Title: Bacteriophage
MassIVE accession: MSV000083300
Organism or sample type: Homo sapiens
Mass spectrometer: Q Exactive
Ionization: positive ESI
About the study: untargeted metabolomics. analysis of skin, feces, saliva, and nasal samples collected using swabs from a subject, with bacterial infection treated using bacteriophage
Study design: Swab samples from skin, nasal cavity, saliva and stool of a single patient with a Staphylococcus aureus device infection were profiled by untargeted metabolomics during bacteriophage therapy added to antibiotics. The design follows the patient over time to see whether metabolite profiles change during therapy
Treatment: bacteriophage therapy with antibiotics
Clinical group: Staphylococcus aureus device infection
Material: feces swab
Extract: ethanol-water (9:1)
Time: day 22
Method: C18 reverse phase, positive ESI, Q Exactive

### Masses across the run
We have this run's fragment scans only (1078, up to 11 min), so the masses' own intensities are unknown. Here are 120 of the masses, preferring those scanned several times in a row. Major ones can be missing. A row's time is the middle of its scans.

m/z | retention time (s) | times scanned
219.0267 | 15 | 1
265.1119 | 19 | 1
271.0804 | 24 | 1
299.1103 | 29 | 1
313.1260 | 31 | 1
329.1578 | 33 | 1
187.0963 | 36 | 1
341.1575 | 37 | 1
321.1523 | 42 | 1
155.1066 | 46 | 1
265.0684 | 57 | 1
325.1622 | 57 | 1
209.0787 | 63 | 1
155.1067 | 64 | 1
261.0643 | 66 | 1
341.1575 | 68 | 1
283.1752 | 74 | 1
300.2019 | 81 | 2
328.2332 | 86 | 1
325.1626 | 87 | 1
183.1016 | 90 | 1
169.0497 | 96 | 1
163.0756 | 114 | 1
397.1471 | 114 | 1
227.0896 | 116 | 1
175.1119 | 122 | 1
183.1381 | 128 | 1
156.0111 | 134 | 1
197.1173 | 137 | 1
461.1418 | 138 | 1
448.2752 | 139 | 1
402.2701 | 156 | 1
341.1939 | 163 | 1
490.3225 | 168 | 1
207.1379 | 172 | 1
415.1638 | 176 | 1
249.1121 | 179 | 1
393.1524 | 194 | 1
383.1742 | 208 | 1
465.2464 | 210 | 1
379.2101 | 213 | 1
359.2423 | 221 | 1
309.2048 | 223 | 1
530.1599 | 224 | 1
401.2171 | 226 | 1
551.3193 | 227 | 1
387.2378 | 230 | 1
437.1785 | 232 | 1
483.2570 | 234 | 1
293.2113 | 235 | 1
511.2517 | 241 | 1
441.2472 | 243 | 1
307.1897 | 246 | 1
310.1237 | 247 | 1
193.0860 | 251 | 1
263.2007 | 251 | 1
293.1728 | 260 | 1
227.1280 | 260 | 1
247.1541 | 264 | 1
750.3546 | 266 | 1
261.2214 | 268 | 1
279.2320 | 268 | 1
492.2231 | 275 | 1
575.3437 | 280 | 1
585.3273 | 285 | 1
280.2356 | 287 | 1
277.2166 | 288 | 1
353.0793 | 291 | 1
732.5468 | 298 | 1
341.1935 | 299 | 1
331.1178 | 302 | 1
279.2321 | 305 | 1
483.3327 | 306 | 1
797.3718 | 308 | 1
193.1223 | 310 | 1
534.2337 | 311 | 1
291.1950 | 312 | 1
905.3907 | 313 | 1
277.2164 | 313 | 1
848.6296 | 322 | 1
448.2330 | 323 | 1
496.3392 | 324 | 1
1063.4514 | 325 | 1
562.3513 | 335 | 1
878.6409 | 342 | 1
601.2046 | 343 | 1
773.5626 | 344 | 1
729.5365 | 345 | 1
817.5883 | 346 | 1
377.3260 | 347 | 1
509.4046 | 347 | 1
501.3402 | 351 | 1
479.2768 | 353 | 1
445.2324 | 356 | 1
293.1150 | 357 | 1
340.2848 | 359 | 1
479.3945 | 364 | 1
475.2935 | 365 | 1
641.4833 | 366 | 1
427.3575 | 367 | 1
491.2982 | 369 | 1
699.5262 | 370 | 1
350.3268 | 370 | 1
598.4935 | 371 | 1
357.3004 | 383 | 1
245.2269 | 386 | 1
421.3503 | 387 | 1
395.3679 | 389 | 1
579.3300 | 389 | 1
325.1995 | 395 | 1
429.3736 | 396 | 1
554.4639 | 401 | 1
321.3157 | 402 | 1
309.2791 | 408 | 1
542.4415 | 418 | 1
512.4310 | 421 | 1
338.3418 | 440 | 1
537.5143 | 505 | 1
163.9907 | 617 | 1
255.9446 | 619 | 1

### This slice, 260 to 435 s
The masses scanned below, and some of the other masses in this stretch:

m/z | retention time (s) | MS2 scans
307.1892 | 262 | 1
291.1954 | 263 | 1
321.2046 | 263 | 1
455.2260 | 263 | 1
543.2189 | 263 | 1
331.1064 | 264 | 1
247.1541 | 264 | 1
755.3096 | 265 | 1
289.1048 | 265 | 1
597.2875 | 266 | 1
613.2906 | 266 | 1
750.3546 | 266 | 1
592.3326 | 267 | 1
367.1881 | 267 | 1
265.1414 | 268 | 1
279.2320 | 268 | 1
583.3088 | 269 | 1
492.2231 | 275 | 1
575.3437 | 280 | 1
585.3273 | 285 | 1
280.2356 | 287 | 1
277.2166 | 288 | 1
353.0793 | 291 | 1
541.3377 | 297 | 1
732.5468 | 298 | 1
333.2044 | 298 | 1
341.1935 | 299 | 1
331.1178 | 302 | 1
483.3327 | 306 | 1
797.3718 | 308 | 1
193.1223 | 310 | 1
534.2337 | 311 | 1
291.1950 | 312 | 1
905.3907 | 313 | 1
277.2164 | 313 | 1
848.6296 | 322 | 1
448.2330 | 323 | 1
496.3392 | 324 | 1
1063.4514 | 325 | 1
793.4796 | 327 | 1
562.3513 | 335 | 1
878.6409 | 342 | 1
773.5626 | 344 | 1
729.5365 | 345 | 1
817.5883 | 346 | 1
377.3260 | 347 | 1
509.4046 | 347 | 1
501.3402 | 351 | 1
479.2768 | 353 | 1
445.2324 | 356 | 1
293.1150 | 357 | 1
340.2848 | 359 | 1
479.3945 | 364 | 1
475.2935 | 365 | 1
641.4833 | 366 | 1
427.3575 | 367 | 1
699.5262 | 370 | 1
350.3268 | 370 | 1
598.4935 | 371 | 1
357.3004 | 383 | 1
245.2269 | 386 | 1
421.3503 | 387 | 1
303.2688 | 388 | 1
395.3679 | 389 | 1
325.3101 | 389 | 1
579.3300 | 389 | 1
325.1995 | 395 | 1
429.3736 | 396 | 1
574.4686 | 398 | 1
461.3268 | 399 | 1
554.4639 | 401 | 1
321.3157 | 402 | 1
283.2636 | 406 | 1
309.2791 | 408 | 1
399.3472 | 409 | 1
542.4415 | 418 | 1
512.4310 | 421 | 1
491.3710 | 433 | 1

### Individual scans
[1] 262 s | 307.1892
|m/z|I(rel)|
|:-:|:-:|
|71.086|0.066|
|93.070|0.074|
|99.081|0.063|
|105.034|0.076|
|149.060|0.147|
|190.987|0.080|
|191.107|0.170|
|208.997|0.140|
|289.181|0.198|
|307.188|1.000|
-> Fragments with one fitting formula: 99.081 C6H11O+, 93.070 C7H9+, 71.086 C5H11+.

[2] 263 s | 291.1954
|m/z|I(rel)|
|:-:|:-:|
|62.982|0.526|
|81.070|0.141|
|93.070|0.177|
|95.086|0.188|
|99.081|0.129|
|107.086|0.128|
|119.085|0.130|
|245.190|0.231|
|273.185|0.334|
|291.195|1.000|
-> The ion is C18H27O3+. Confidence 1.00.
Peak assignments: 81.070 = C6H9+; 93.070 = C7H9+; 95.086 = C7H11+; 99.081 = C6H11O+; 107.086 = C8H11+; 119.085 = C9H11+; 245.190 = C17H25O+; 273.185 = C18H25O2+; 291.195 = C18H27O3+ (precursor)

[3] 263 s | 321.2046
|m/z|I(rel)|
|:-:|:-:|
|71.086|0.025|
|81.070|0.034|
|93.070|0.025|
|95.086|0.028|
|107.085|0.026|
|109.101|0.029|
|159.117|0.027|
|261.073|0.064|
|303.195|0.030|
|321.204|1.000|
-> Losses from the precursor: H2O to 303.195. Fragments with one fitting formula: 159.117 C12H15+, 109.101 C8H13+, 107.085 C8H11+, 95.086 C7H11+, 93.070 C7H9+, 81.070 C6H9+, 71.086 C5H11+.

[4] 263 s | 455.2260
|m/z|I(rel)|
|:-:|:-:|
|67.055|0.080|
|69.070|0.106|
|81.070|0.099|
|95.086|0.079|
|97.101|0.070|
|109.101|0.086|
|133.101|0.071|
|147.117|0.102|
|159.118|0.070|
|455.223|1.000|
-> Best ion formula, uncertain: C21H36NaO9+. The call may need more than this one scan. Confidence 0.57.
Peak assignments: 67.055 = C5H7+; 69.070 = C5H9+; 81.070 = C6H9+; 95.086 = C7H11+; 97.101 = C7H13+; 109.101 = C8H13+; 133.101 = C10H13+; 147.117 = C11H15+; 159.118 = C12H15+; 455.223 = C21H36NaO9+ (precursor)

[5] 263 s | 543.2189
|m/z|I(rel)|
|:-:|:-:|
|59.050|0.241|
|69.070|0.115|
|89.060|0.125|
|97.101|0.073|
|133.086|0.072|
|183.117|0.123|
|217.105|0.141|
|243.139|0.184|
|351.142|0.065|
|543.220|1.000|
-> Best ion formula, uncertain: C27H36NaO10+. This ion alone may not settle the call. Confidence 0.58.
Peak assignments: 59.050 = C3H7O+; 69.070 = C5H9+; 89.060 = C4H9O2+; 97.101 = C7H13+; 133.086 = C6H13O3+; 183.117 = C14H15+; 217.105 = C8H18NaO5+; 243.139 = C16H19O2+; 351.142 = C16H24NaO7+; 543.220 = C27H36NaO10+ (precursor)

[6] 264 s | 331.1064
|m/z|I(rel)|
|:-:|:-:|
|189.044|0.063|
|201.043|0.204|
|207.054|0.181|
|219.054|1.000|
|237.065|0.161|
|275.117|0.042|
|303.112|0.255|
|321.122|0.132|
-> Likely metal adduct ion. Confidence 0.88.

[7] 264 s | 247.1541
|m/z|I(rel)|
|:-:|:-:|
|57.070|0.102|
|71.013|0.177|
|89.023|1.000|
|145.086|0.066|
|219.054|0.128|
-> Tentatively dibutyl (s)-malate, CCCCOC(=O)CC(O)C(=O)OCCCC (C12H22O5, [M+H]+). Confidence 0.56.
Chance of each structure for C12H22O5 [M+H]+: dibutyl (s)-malate, CCCCOC(=O)CC(O)C(=O)OCCCC 56%; not listed 44%
Peak assignments: 57.070 = C4H9+; 71.013 = C3H3O2+; 89.023 = C3H5O3+; 145.086 = C7H13O3+

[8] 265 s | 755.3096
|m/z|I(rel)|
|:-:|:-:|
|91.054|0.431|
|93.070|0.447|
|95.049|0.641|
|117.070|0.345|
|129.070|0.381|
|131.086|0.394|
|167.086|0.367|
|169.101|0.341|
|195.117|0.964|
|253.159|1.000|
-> Best ion formula, uncertain: C34H52NaO17+. This ion alone may not settle the call. Confidence 0.73.
Peak assignments: 91.054 = C7H7+; 93.070 = C7H9+; 95.049 = C6H7O+; 117.070 = C9H9+; 129.070 = C10H9+; 131.086 = C10H11+; 167.086 = C13H11+; 169.101 = C13H13+; 195.117 = C15H15+; 253.159 = C18H21O+

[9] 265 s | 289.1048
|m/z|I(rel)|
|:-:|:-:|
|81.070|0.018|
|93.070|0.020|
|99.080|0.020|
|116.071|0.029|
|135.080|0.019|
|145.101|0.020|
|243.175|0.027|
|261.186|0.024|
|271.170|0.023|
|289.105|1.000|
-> Ion C14H18NaO5+, likely [M+Na]+ of C14H18O5; structure open. Confidence 0.86.
Peak assignments: 81.070 = C6H9+; 93.070 = C7H9+; 99.080 = C6H11O+; 135.080 = C9H11O+; 145.101 = C11H13+; 289.105 = C14H18NaO5+ (precursor)

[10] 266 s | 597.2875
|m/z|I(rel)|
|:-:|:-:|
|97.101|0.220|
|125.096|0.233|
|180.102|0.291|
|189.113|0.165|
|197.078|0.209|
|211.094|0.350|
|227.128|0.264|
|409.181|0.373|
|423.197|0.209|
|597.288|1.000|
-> The ion is C28H46NaO12+. Confidence 0.94.
Peak assignments: 97.101 = C7H13+; 125.096 = C8H13O+; 189.113 = C9H17O4+; 197.078 = C8H14NaO4+; 211.094 = C9H16NaO4+; 227.128 = C12H19O4+; 597.288 = C28H46NaO12+ (precursor)

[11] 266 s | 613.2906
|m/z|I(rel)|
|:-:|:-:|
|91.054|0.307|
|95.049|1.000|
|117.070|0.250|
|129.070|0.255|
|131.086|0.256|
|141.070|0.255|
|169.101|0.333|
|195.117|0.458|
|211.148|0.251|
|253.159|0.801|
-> Fragments with one fitting formula: 169.101 C13H13+, 141.070 C11H9+, 131.086 C10H11+, 129.070 C10H9+, 117.070 C9H9+, 95.049 C6H7O+, 91.054 C7H7+. Commonly read as 91.054 (benzyl or tropylium), though other structures fit. Ranked ion formulas (unconfirmed): C27H51O11P2+ 0.25; C32H47NaO8P+ 0.13; C36H41N2O7+ 0.08.

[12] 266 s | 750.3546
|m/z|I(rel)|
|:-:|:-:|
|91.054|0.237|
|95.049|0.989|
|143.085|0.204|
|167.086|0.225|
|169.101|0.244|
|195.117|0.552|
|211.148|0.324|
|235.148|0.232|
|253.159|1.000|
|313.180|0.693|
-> Ion C34H56NO17+, likely [M+NH4]+ of C34H52O17; structure open. Confidence 0.75.
Peak assignments: 91.054 = C7H7+; 95.049 = C6H7O+; 143.085 = C11H11+; 167.086 = C13H11+; 169.101 = C13H13+; 195.117 = C15H15+; 211.148 = C16H19+; 235.148 = C18H19+; 253.159 = C18H21O+; 313.180 = C20H25O3+

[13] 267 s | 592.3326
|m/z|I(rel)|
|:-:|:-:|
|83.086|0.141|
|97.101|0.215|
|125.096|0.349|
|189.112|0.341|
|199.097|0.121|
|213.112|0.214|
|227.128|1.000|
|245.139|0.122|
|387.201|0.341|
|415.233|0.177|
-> Best ion formula, uncertain: C28H50NO12+.
Peak assignments: 83.086 = C6H11+; 97.101 = C7H13+; 125.096 = C8H13O+; 189.112 = C9H17O4+; 199.097 = C10H15O4+; 213.112 = C11H17O4+; 227.128 = C12H19O4+; 245.139 = C12H21O5+; 387.201 = C19H31O8+; 415.233 = C21H35O8+

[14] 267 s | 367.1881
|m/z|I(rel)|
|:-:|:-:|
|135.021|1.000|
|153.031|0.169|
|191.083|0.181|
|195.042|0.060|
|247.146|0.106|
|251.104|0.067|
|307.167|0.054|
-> Ion C16H32O7P+, likely [M+H]+ of C16H31O7P; structure open. This ion alone may not settle the call. Confidence 0.85.
Peak assignments: 135.021 = C4H8O3P+; 153.031 = C4H10O4P+; 191.083 = C8H16O3P+; 195.042 = C6H12O5P+; 247.146 = C12H24O3P+; 251.104 = C10H20O5P+; 307.167 = C14H28O5P+

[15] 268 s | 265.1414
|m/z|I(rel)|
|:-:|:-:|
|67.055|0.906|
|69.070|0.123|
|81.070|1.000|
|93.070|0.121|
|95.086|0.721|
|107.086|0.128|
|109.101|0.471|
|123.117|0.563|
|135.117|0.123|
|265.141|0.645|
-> Ion C13H22NaO4+, likely [M+Na]+ of C13H22O4; structure open. Confidence 0.75.
Peak assignments: 67.055 = C5H7+; 69.070 = C5H9+; 81.070 = C6H9+; 93.070 = C7H9+; 95.086 = C7H11+; 107.086 = C8H11+; 109.101 = C8H13+; 123.117 = C9H15+; 135.117 = C10H15+; 265.141 = C13H22NaO4+ (precursor)

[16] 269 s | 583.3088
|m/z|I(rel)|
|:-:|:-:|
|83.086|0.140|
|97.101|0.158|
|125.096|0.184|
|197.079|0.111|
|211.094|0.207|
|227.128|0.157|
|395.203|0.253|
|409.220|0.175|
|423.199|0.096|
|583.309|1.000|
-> Best ion formula, uncertain: C28H48NaO11+. Confidence 0.57.
Peak assignments: 83.086 = C6H11+; 97.101 = C7H13+; 125.096 = C8H13O+; 197.079 = C8H14NaO4+; 211.094 = C9H16NaO4+; 227.128 = C12H19O4+; 395.203 = C19H32NaO7+; 409.220 = C20H34NaO7+; 423.199 = C20H32NaO8+; 583.309 = C28H48NaO11+ (precursor)

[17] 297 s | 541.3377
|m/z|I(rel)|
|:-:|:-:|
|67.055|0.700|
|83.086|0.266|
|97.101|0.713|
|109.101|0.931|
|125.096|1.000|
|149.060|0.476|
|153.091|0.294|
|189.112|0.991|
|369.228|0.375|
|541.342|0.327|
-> Level 4: C29H49O9+.
Peak assignments: 67.055 = C5H7+; 83.086 = C6H11+; 97.101 = C7H13+; 109.101 = C8H13+; 125.096 = C8H13O+; 149.060 = C9H9O2+; 153.091 = C9H13O2+; 189.112 = C9H17O4+; 369.228 = C20H33O6+; 541.342 = C29H49O9+ (precursor)

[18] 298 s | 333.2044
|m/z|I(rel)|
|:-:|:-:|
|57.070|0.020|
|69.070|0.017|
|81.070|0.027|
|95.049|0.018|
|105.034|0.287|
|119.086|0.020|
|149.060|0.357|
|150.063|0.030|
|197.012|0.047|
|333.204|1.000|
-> The ion is C18H30NaO4+. This ion alone may not settle the call. Confidence 0.92.
Peak assignments: 57.070 = C4H9+; 69.070 = C5H9+; 81.070 = C6H9+; 95.049 = C6H7O+; 105.034 = C7H5O+; 119.086 = C9H11+; 149.060 = C9H9O2+; 333.204 = C18H30NaO4+ (precursor)

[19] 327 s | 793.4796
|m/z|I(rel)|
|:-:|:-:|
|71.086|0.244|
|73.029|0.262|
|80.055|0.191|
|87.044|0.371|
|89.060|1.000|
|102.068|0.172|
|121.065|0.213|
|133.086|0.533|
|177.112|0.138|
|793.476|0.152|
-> Fragments with one fitting formula: 133.086 C6H13O3+, 121.065 C8H9O+, 89.060 C4H9O2+, 87.044 C4H7O2+, 73.029 C3H5O2+, 71.086 C5H11+. Commonly read as 133.086 (polyethylene glycol unit), 89.060 (polyethylene glycol unit), though other structures fit.

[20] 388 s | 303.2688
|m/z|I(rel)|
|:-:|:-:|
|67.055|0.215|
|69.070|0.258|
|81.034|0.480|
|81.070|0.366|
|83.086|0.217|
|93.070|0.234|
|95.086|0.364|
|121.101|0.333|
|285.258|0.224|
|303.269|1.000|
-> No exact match. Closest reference: FA 20:3 ([M+H-H2O]+ 289.2526), shifted by +14.0157 (+CH2). Ion formula C21H35O+. Probably one more CH2 (methylated form or homolog); the site is not known. The scaffold is a hypothesis.
Peak assignments: 67.055 = C5H7+; 69.070 = C5H9+; 81.070 = C6H9+; 83.086 = C6H11+; 93.070 = C7H9+; 95.086 = C7H11+; 121.101 = C9H13+; 285.258 = C21H33+; 303.269 = C21H35O+ (precursor)

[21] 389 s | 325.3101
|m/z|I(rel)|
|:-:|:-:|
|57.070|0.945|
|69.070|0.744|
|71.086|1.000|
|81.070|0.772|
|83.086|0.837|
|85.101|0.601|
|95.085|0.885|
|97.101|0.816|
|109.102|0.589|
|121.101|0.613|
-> Likely the lipid FA 21:1 (C21H40O2, [M+H]+). Confidence 0.79.
Peak assignments: 57.070 = C4H9+; 69.070 = C5H9+; 71.086 = C5H11+; 81.070 = C6H9+; 83.086 = C6H11+; 85.101 = C6H13+; 95.085 = C7H11+; 97.101 = C7H13+; 109.102 = C8H13+; 121.101 = C9H13+

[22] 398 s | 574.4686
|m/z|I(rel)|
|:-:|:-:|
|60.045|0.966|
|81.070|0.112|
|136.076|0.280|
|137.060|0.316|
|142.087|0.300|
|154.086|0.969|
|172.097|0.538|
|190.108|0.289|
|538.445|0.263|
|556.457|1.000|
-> Formula only (level 4): C32H63NO7, [M+H]+.
Peak assignments: 60.045 = C2H6NO+; 81.070 = C6H9+; 136.076 = C8H10NO+; 137.060 = C8H9O2+; 142.087 = C7H12NO2+; 154.086 = C8H12NO2+; 172.097 = C8H14NO3+; 190.108 = C8H16NO4+; 556.457 = C32H62NO6+

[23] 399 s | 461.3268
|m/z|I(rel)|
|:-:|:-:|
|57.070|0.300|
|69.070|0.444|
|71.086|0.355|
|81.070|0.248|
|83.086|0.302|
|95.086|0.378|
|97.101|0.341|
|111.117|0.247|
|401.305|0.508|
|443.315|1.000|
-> The ion is C28H45O5+. Confidence 0.99.
Peak assignments: 57.070 = C4H9+; 69.070 = C5H9+; 71.086 = C5H11+; 81.070 = C6H9+; 83.086 = C6H11+; 95.086 = C7H11+; 97.101 = C7H13+; 111.117 = C8H15+; 401.305 = C26H41O3+; 443.315 = C28H43O4+

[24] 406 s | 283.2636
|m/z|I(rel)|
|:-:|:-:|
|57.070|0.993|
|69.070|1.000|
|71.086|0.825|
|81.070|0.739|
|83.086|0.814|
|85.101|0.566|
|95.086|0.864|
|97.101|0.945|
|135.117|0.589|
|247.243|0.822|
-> The ion is C18H35O2+. Possibly formed in the source. Confidence 1.00.
Peak assignments: 57.070 = C4H9+; 69.070 = C5H9+; 71.086 = C5H11+; 81.070 = C6H9+; 83.086 = C6H11+; 85.101 = C6H13+; 95.086 = C7H11+; 97.101 = C7H13+; 135.117 = C10H15+; 247.243 = C18H31+

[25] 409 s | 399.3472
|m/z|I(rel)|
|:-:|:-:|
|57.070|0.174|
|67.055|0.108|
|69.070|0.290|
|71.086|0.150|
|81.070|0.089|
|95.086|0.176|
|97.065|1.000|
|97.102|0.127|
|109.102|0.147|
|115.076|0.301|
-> Ion C24H47O4+, likely [M+H]+ of C24H46O4; structure open. Confidence 0.84.
Peak assignments: 57.070 = C4H9+; 67.055 = C5H7+; 69.070 = C5H9+; 71.086 = C5H11+; 81.070 = C6H9+; 95.086 = C7H11+; 97.065 = C6H9O+; 97.102 = C7H13+; 109.102 = C8H13+; 115.076 = C6H11O2+

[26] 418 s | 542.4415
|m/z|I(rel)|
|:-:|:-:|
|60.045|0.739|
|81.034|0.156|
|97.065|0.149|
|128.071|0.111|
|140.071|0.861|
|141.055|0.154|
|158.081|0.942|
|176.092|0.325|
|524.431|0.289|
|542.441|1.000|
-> Best ion formula, uncertain: C31H60NO6+. Confidence 0.78.
Peak assignments: 60.045 = C2H6NO+; 81.034 = C5H5O+; 97.065 = C6H9O+; 128.071 = C6H10NO2+; 140.071 = C7H10NO2+; 141.055 = C7H9O3+; 158.081 = C7H12NO3+; 176.092 = C7H14NO4+; 524.431 = C31H58NO5+; 542.441 = C31H60NO6+ (precursor)

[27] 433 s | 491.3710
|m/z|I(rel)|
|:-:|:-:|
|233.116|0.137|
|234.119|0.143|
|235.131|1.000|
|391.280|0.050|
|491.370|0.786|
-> Ion C28H52NaO5+, likely [M+Na]+ of C28H52O5; structure open. Confidence 0.92.
Peak assignments: 233.116 = C12H18NaO3+; 235.131 = C12H20NaO3+; 491.370 = C28H52NaO5+ (precursor)

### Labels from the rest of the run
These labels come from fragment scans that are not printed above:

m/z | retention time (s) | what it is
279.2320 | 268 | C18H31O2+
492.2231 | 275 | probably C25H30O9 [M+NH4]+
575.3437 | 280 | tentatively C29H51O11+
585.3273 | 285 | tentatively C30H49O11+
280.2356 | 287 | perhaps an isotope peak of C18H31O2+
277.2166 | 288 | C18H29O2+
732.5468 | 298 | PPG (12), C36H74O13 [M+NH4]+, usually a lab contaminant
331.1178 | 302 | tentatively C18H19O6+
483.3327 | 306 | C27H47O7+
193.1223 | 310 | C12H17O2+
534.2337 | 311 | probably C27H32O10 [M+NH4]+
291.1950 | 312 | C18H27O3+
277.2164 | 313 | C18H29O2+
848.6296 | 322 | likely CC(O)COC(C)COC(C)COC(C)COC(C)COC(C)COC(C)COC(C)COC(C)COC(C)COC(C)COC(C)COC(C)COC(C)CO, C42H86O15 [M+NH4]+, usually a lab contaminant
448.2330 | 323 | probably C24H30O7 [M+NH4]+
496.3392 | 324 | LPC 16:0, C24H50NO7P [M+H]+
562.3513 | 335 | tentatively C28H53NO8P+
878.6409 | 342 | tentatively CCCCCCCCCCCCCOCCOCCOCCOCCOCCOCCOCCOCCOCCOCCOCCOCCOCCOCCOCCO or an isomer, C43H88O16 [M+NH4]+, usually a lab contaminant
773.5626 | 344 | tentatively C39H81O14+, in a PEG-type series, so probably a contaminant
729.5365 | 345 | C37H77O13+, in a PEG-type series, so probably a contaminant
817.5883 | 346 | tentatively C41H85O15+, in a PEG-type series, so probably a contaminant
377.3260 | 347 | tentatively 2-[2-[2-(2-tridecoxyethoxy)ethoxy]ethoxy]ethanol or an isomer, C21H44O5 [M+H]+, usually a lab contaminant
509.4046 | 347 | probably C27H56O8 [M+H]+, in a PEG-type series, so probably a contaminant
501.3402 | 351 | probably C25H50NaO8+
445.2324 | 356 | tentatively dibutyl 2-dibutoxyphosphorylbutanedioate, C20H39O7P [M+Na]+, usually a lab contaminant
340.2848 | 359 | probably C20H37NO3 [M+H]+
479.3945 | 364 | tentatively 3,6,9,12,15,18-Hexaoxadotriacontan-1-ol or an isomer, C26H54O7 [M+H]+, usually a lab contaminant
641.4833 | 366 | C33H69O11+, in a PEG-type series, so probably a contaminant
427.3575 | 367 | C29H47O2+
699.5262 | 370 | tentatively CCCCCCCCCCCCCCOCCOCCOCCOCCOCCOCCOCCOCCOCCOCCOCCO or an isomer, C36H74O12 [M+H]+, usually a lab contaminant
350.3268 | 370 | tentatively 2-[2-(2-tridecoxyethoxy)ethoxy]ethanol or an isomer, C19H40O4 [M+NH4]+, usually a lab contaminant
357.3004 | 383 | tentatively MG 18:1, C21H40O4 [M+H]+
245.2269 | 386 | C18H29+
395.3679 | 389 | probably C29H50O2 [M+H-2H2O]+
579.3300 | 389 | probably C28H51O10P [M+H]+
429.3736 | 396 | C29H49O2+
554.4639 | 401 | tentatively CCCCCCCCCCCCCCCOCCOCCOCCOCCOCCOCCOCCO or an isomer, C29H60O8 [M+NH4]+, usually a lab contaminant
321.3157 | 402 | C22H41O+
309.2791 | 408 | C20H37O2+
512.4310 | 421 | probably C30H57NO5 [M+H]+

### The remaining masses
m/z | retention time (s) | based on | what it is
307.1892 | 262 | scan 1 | unassigned
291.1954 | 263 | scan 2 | C18H27O3+
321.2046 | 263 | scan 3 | unassigned
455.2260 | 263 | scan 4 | tentatively C21H36NaO9+
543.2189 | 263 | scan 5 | tentatively C27H36NaO10+
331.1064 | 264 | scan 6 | probably a metal adduct ion
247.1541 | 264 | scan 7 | tentatively dibutyl (s)-malate, C12H22O5 [M+H]+, usually a lab contaminant
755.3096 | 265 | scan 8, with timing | probably [M+Na]+ of the molecule that gives 750.3546 (C34H52O17)
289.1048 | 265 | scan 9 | probably C14H18O5 [M+Na]+
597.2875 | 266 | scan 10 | C28H46NaO12+
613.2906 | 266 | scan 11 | unassigned
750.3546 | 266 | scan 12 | probably C34H52O17 [M+NH4]+
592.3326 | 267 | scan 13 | tentatively C28H50NO12+
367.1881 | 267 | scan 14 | probably C16H31O7P [M+H]+
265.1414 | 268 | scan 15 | probably C13H22O4 [M+Na]+
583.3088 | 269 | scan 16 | tentatively C28H48NaO11+
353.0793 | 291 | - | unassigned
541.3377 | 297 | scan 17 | C29H49O9+
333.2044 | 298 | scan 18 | probably C18H30NaO4+
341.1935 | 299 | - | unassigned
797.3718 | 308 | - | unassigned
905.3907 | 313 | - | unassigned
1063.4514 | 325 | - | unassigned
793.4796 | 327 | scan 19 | unassigned
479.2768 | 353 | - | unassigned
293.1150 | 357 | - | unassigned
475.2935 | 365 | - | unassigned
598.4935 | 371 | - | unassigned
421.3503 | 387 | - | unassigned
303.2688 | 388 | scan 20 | C21H35O+
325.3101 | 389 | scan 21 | likely FA 21:1, C21H40O2 [M+H]+
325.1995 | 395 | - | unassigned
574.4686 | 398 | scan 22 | probably C32H63NO7 [M+H]+
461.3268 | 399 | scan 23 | C28H45O5+
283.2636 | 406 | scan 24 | C18H35O2+
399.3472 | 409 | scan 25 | probably C24H46O4 [M+H]+
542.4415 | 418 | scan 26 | tentatively C31H60NO6+
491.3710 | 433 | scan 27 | probably C28H52O5 [M+Na]+

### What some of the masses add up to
- At 266 s, 2 masses probably come from one molecule, C34H52O17: 750.3546 [M+NH4]+ and 755.3096 [M+Na]+.